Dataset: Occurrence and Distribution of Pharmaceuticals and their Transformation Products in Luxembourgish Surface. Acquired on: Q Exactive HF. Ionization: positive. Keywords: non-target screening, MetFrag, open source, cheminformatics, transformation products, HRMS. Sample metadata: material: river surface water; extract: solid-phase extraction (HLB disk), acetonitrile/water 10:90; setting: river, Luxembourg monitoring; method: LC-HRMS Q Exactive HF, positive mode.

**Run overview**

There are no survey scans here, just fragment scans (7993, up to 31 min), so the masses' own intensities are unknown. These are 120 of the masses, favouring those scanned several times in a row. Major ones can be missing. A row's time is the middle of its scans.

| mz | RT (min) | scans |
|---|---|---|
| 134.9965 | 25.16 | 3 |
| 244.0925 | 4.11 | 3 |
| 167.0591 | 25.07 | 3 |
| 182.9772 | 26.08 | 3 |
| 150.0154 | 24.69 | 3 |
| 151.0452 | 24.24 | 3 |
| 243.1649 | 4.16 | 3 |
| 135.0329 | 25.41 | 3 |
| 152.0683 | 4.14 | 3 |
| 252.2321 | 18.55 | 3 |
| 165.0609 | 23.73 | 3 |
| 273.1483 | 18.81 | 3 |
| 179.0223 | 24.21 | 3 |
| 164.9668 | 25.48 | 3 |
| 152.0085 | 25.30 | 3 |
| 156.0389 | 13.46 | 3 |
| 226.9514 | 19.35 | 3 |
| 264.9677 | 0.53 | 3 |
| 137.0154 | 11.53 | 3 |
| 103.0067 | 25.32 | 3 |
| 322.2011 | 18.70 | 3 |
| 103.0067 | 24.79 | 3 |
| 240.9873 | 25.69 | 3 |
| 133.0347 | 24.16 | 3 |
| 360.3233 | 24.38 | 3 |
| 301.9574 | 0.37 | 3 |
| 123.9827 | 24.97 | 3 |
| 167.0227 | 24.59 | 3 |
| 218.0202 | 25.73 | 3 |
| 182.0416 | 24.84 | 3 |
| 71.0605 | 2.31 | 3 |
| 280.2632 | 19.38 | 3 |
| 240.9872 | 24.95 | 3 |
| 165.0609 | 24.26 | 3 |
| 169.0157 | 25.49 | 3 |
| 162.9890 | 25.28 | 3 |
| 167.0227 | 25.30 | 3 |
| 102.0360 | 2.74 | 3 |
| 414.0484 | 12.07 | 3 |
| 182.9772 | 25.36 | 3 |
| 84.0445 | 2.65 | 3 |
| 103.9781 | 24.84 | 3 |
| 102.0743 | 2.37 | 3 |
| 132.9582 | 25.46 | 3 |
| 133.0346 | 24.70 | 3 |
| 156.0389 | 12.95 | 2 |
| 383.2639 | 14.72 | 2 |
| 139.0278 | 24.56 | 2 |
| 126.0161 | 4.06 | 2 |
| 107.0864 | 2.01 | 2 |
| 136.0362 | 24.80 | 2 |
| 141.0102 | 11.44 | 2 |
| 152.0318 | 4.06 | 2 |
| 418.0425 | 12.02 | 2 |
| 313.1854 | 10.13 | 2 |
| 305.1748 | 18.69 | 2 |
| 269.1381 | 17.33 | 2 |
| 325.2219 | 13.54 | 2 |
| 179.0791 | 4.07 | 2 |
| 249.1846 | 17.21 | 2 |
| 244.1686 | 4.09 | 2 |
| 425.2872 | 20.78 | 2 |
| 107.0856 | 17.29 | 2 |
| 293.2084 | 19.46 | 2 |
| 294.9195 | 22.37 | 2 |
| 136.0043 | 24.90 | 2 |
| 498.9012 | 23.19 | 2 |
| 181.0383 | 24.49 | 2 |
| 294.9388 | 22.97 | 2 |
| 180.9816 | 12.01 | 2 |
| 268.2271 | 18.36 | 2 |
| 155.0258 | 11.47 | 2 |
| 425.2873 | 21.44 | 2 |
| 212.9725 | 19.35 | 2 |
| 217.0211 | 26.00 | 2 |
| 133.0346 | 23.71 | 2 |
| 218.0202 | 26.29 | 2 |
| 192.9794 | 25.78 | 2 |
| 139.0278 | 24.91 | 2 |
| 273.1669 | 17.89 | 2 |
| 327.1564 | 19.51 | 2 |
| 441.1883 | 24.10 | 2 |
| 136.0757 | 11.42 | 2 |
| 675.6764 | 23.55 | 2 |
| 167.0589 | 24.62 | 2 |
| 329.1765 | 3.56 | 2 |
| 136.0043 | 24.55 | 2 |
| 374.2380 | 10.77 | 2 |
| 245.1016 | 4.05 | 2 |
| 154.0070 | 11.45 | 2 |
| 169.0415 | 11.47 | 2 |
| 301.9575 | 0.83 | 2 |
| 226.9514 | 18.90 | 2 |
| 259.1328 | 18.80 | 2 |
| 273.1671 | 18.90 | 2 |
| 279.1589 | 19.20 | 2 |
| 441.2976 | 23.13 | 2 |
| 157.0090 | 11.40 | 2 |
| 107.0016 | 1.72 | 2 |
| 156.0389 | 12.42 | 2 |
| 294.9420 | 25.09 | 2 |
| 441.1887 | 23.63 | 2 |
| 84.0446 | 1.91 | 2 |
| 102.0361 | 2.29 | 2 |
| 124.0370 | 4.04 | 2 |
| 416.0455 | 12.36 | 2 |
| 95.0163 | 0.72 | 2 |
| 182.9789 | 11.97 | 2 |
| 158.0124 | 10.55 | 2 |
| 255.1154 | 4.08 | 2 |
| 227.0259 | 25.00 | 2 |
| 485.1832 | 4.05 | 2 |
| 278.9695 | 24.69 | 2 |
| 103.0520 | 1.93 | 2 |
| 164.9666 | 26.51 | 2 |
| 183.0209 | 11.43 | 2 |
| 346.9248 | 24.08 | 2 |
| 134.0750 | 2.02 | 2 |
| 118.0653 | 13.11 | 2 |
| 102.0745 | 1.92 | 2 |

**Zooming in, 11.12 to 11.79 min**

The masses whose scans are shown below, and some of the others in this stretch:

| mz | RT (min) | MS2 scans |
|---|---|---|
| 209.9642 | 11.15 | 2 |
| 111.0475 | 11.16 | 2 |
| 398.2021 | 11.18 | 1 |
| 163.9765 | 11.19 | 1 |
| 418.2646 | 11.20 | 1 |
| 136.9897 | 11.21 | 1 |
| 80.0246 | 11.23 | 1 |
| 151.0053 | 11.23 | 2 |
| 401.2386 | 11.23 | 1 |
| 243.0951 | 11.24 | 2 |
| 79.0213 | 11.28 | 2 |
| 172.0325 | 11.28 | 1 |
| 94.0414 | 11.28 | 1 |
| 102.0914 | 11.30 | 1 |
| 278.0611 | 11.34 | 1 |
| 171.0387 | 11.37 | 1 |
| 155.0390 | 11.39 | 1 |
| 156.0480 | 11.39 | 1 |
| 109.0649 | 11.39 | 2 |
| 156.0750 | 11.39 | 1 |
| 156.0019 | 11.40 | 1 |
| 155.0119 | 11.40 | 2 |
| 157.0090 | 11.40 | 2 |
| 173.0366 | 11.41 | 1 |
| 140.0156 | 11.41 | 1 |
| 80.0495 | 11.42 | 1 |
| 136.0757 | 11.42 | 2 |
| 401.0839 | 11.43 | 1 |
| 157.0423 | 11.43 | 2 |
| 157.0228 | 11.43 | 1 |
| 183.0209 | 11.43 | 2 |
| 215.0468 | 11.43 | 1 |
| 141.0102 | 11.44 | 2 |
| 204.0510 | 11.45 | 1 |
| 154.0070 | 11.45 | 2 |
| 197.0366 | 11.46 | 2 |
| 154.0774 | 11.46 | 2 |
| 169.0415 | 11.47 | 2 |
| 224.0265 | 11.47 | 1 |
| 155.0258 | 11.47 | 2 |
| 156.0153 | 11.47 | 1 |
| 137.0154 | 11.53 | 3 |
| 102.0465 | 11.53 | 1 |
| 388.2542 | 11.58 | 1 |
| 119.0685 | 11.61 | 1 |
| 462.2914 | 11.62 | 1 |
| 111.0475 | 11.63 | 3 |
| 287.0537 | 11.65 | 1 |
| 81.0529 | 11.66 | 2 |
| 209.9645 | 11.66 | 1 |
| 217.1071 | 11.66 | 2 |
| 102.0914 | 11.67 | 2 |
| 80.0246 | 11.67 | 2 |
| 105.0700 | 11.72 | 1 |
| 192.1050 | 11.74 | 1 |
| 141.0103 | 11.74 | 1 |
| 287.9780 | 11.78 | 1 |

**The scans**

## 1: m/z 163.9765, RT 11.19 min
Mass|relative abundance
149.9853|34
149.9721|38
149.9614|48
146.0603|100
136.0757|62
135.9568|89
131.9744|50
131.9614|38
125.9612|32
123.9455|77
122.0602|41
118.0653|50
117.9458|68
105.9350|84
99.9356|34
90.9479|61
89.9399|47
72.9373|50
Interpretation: Reads as inorganic or metal-containing ion. Estimated probability 0.80.

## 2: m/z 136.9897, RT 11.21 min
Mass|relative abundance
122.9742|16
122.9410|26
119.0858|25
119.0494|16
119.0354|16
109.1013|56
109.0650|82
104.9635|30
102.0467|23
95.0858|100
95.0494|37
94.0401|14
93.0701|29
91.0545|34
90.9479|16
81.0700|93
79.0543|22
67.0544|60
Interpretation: Neutral losses: CH4O to 104.9635, C2H6O to 90.9479.

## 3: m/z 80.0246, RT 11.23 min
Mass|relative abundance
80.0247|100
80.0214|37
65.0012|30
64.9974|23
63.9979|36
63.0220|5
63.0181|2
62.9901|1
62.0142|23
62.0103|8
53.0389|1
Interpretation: Composition C2H7OS+; not identified further. What was isolated is the M+1 isotope of that ion.

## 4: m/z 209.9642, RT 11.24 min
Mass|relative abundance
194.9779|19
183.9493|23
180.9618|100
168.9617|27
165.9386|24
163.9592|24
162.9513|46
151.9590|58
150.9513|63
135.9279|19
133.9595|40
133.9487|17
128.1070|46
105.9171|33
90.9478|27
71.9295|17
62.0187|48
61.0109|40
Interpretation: Reads as inorganic or metal-containing ion. Estimated probability 0.80.

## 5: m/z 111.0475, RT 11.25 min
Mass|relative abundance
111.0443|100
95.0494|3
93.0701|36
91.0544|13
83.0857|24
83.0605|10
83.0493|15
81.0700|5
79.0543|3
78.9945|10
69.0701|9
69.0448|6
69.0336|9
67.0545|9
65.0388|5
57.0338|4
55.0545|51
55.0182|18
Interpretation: No annotation.

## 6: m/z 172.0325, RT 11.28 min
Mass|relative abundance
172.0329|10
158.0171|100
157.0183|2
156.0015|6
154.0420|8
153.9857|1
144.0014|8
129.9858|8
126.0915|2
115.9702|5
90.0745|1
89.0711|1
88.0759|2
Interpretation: Reads as metal adduct ion. Estimated probability 0.56.

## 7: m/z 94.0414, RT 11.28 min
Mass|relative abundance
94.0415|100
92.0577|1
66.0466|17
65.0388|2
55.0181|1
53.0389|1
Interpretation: Neutral losses: CO to 66.0466. By mass alone: 65.0388 C5H5+.

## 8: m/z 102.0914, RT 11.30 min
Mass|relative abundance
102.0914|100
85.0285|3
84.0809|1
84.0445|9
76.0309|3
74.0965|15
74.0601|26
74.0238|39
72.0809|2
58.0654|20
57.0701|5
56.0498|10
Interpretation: Composition C5H12NO+; not identified further. Estimated probability 1.00.
Annotated peaks: 56.0498: C3H6N+ (C2H6O lost); 57.0701: C4H9+ (CH3NO lost); 58.0654: C3H8N+ (C2H4O lost); 72.0809: C4H10N+ (CH2O lost); 74.0601: C3H8NO+ (C2H4 lost); 74.0965: C4H12N+ (CO lost); 102.0914: C5H12NO+ precursor

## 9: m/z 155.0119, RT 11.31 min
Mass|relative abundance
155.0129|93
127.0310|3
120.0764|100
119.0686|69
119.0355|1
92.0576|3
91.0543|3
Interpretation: Likely iron adduct ion: FeCH11N2O3+. A better scan would help confirm this. Estimated probability 0.95.

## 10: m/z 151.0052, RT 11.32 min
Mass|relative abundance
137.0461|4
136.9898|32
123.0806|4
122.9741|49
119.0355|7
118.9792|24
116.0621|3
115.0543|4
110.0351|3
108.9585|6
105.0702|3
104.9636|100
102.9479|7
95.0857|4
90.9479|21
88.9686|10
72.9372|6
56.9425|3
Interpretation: Reads as inorganic or metal-containing ion. Estimated probability 0.80.

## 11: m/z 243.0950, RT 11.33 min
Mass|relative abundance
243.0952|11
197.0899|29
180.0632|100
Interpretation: Tentatively N(6)-trifluoroacetyl-lysine, NC(CCCCNC(=O)C(F)(F)F)C(=O)O (C8H13F3N2O3, [M+H]+). Estimated probability 0.64.
Possible structures for C8H13F3N2O3 [M+H]+ (probability): 64% N(6)-trifluoroacetyl-lysine, NC(CCCCNC(=O)C(F)(F)F)C(=O)O; 36% none of these
Annotated peaks: 180.0632: C7H9F3NO+ (CH5NO2 lost); 197.0899: C7H12F3N2O+ (CH2O2 lost); 243.0952: C8H14F3N2O3+ precursor

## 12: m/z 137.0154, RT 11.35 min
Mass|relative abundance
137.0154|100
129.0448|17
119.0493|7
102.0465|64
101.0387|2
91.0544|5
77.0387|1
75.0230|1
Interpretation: Tentative composition C8H6Cl+. Estimated probability 0.50.
Annotated peaks: 102.0465: C8H6+•; 137.0154: C8H6Cl+ precursor

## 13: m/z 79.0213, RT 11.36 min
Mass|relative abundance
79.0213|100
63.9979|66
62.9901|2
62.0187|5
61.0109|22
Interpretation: Best structure, with high confidence: Dimethyl sulfoxide, C[S+](C)[O-] (C2H6OS, [M+H]+). Estimated probability 0.90.
Possible structures for C2H6OS [M+H]+ (probability): 90% Dimethyl sulfoxide, C[S+](C)[O-]; 10% none of these
Annotated peaks: 61.0109: C2H5S+ (H2O lost); 79.0213: C2H7OS+ precursor

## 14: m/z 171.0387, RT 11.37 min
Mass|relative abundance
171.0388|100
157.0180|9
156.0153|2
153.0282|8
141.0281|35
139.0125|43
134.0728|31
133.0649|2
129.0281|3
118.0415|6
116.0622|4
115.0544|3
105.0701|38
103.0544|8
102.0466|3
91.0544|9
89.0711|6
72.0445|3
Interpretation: Composition C9H10ClO+; not identified further. What was isolated is the M+2 isotope of that ion.

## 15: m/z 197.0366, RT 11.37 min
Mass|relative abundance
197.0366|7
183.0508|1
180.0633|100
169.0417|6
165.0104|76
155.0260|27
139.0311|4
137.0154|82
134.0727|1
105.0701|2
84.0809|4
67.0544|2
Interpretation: Tentative composition C10H10ClO2+. Estimated probability 0.51.
Annotated peaks: 137.0154: C8H6Cl+ (C2H4O2 lost); 139.0311: C8H8Cl+ (C2H2O2 lost); 155.0260: C8H8ClO+ (C2H2O lost); 165.0104: C9H6ClO+ (CH4O lost); 169.0417: C9H10ClO+ (CO lost); 197.0366: C10H10ClO2+ precursor

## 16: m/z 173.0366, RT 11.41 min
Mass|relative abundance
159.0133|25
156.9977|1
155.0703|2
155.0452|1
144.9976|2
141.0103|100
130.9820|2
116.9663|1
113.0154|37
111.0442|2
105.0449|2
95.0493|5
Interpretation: Neutral losses: CH4O to 141.0103, C2H4O2 to 113.0154. Candidate ion formulas, none certain: C8H10ClO2+ 0.75; C7H10O3P+ 0.24. If C8H10ClO2+: assigned ions: 141.0103 C7H6ClO+, 113.0154 C6H6Cl+, 95.0493 C6H7O+.

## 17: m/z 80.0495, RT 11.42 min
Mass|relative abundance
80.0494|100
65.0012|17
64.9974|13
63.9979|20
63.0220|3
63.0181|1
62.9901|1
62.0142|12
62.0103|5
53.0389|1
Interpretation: Tentative composition C5H6N+.

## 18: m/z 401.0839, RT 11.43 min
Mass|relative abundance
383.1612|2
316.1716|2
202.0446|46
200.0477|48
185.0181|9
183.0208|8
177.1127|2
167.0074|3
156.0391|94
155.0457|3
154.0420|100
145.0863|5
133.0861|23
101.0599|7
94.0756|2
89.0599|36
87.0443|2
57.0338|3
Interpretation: By mass alone: 133.0861 C6H13O3+, 101.0599 C5H9O2+, 89.0599 C4H9O2+.

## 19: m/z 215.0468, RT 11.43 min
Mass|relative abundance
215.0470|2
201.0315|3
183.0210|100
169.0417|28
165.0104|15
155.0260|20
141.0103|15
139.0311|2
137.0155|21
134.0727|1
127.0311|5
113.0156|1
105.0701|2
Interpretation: Likely formula C10H11ClO3 ([M+H]+, ion C10H12ClO3+). Estimated probability 0.89.
Possible structures for C10H11ClO3 [M+H]+ (probability): 29% 3-(4-chlorophenyl)-2-methoxypropanoic acid, COC(Cc1ccc(Cl)cc1)C(=O)O; 3% 2-(4-chlorophenyl)-3-methoxypropanoic acid, COCC(C(=O)O)c1ccc(Cl)cc1; 68% none of these
Annotated peaks: 127.0311: C7H8Cl+ (C3H4O3 lost); 137.0155: C8H6Cl+ (C2H6O3 lost); 141.0103: C7H6ClO+ (C3H6O2 lost); 155.0260: C8H8ClO+ (C2H4O2 lost); 165.0104: C9H6ClO+; 169.0417: C9H10ClO+ (CH2O2 lost); 183.0210: C9H8ClO2+ (CH4O lost); 215.0470: C10H12ClO3+ precursor

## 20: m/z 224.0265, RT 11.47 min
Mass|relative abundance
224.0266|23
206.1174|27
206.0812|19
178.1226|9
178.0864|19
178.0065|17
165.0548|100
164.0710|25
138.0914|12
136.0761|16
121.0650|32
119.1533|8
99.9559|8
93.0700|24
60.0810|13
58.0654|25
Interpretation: Not annotated.

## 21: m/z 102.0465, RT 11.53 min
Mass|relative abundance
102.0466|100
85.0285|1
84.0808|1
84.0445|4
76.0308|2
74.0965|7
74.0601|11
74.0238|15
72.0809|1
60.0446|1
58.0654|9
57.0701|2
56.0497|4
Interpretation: Unknown.

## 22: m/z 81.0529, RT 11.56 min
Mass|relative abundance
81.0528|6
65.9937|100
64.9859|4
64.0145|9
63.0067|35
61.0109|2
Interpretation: Tentative composition C5H6N+. What was isolated is the M+1 isotope of that ion.

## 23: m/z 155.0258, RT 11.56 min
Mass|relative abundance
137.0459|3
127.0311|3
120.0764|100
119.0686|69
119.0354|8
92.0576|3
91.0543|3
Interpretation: Tentative composition C8H8ClO+. May be an in-source fragment.

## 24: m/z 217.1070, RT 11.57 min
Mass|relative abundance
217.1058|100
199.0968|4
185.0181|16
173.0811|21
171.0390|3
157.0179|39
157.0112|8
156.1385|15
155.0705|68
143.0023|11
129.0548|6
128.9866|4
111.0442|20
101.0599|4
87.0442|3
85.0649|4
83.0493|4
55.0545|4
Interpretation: By mass alone: 155.0705 C8H11O3+, 129.0548 C6H9O3+, 111.0442 C6H7O2+, 101.0599 C5H9O2+, 85.0649 C5H9O+, 83.0493 C5H7O+, 55.0545 C4H7+.

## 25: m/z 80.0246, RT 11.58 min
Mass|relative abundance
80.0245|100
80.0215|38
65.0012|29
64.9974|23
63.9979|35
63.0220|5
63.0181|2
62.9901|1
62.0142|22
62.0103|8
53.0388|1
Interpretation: Composition C2H7OS+; not identified further. What was isolated is the M+1 isotope of that ion.

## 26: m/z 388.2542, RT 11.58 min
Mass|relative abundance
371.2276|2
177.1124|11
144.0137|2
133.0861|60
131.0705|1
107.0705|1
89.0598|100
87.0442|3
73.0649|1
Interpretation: Tentatively Octaethylene glycol, OCCOCCOCCOCCOCCOCCOCCOCCO (C16H34O9, [M+NH4]+). Estimated probability 0.69. Likely class: Organooxygen compounds.
Possible structures for C16H34O9 [M+NH4]+ (probability): 69% Octaethylene glycol, OCCOCCOCCOCCOCCOCCOCCOCCO; 31% none of these
Annotated peaks: 89.0598: C4H9O2+; 133.0861: C6H13O3+; 177.1124: C8H17O4+

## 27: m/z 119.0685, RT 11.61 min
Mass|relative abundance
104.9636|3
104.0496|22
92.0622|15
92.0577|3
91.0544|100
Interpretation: Tentative composition C8H8N+. What was isolated is the M+1 isotope of that ion. Estimated probability 0.89.

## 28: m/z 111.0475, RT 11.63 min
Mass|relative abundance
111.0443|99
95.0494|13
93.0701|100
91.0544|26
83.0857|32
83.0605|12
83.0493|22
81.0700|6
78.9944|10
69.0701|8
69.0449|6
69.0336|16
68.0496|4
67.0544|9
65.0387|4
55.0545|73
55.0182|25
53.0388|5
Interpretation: No annotation.

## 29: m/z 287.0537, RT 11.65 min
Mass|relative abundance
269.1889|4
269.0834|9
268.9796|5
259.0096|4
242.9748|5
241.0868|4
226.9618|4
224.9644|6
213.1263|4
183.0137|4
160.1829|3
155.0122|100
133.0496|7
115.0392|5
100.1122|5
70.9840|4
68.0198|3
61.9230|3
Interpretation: Tentatively 6-Chloropurine riboside, OCC1OC(n2cnc3c(Cl)ncnc32)C(O)C1O (C10H11ClN4O4, [M+H]+). Estimated probability 0.68.
Possible structures for C10H11ClN4O4 [M+H]+ (probability): 68% 6-Chloropurine riboside, OCC1OC(n2cnc3c(Cl)ncnc32)C(O)C1O; 6% 2-(2-chloropurin-9-yl)-5-(hydroxymethyl)oxolane-3,4-diol, OCC1OC(n2cnc3cnc(Cl)nc32)C(O)C1O; 26% none of these
Annotated peaks: 115.0392: C5H7O3+ (C5H5ClN4O lost); 133.0496: C5H9O4+ (C5H3ClN4 lost); 155.0122: C5H4ClN4+ (C5H8O4 lost)

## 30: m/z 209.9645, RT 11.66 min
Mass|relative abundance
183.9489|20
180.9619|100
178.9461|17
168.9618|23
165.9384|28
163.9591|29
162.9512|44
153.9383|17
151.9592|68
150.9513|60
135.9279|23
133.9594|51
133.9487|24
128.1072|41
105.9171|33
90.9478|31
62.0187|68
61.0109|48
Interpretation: Reads as inorganic or metal-containing ion. Estimated probability 0.80.

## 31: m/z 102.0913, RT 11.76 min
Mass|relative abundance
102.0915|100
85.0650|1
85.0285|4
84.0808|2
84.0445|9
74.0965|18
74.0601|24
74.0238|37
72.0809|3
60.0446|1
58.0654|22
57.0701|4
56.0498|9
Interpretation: Composition C5H12NO+; not identified further. Estimated probability 1.00.
Annotated peaks: 56.0498: C3H6N+ (C2H6O lost); 57.0701: C4H9+ (CH3NO lost); 58.0654: C3H8N+ (C2H4O lost); 72.0809: C4H10N+ (CH2O lost); 74.0601: C3H8NO+ (C2H4 lost); 74.0965: C4H12N+ (CO lost); 84.0808: C5H10N+ (H2O lost); 102.0915: C5H12NO+ precursor

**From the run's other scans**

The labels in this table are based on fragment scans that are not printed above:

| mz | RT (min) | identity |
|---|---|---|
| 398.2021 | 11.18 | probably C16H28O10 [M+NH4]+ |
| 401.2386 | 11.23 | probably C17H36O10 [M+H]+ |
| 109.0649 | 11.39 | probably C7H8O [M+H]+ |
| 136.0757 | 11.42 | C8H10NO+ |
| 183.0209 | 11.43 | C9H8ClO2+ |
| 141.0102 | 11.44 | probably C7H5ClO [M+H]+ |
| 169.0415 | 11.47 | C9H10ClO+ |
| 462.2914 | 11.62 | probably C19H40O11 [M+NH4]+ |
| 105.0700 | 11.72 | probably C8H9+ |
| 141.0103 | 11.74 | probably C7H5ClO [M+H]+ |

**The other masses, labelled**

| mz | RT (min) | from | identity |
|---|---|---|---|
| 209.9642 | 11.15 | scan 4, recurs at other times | probably an inorganic or metal-containing ion (perhaps background, or a peak's tail) |
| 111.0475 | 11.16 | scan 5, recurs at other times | not assigned (perhaps background, or a peak's tail) |
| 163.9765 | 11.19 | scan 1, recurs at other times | probably an inorganic or metal-containing ion (perhaps background, or a peak's tail) |
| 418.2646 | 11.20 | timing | probably [M+NH4]+ of the molecule that gives 401.2386 (C17H36O10) |
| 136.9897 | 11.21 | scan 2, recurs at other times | not assigned (perhaps background, or a peak's tail) |
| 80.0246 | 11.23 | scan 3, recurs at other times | perhaps an isotope peak of C2H7OS+ (perhaps background, or a peak's tail) |
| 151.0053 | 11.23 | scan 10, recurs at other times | probably an inorganic or metal-containing ion (perhaps background, or a peak's tail) |
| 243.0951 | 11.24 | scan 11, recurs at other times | tentatively N(6)-trifluoroacetyl-lysine, C8H13F3N2O3 [M+H]+ (perhaps background, or a peak's tail) |
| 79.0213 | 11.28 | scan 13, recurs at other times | Dimethyl sulfoxide, C2H6OS [M+H]+, usually a lab contaminant (perhaps background, or a peak's tail) |
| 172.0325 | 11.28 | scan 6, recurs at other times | probably a metal adduct ion (perhaps background, or a peak's tail) |
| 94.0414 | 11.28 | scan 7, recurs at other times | not assigned (perhaps background, or a peak's tail) |
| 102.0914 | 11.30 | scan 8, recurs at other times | C5H12NO+ (perhaps background, or a peak's tail) |
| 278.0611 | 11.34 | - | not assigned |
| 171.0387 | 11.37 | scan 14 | perhaps an isotope peak of C9H10ClO+ |
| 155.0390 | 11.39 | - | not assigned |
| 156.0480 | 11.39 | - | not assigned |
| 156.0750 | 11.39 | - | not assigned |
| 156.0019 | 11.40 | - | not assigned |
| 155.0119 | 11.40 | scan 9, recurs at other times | probably an iron adduct ion (perhaps background, or a peak's tail) |
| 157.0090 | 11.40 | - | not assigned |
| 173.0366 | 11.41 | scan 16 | not assigned |
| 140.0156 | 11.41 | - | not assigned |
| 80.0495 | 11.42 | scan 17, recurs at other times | tentatively C5H6N+ (perhaps background, or a peak's tail) |
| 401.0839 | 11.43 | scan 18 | not assigned |
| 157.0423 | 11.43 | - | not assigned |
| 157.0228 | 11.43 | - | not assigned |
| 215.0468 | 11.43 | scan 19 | probably C10H11ClO3 [M+H]+ |
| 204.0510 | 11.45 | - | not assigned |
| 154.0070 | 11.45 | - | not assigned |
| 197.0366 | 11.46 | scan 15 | tentatively C10H10ClO2+ |
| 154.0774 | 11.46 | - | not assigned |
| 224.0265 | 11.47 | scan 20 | not assigned |
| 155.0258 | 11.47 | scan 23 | tentatively C8H8ClO+ |
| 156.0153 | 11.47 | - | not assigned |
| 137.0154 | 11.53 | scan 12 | tentatively C8H6Cl+ |
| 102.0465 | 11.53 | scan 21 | not assigned |
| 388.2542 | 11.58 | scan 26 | tentatively Octaethylene glycol, C16H34O9 [M+NH4]+, usually a lab contaminant |
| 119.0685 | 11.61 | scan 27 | perhaps an isotope peak of C8H8N+ |
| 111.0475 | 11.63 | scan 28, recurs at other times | not assigned (perhaps background, or a peak's tail) |
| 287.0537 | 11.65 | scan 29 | tentatively 6-Chloropurine riboside, C10H11ClN4O4 [M+H]+ |
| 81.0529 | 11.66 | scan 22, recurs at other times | perhaps an isotope peak of C5H6N+ (perhaps background, or a peak's tail) |
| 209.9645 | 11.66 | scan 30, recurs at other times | probably an inorganic or metal-containing ion (perhaps background, or a peak's tail) |
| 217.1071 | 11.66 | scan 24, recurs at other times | not assigned (perhaps background, or a peak's tail) |
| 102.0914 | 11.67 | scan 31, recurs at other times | C5H12NO+ (perhaps background, or a peak's tail) |
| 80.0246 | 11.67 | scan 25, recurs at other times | perhaps an isotope peak of C2H7OS+ (perhaps background, or a peak's tail) |
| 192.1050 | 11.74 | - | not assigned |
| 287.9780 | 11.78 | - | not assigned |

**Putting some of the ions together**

- At 11.23 min, 2 masses probably come from one molecule, C17H36O10: 401.2386 [M+H]+ and 418.2646 [M+NH4]+.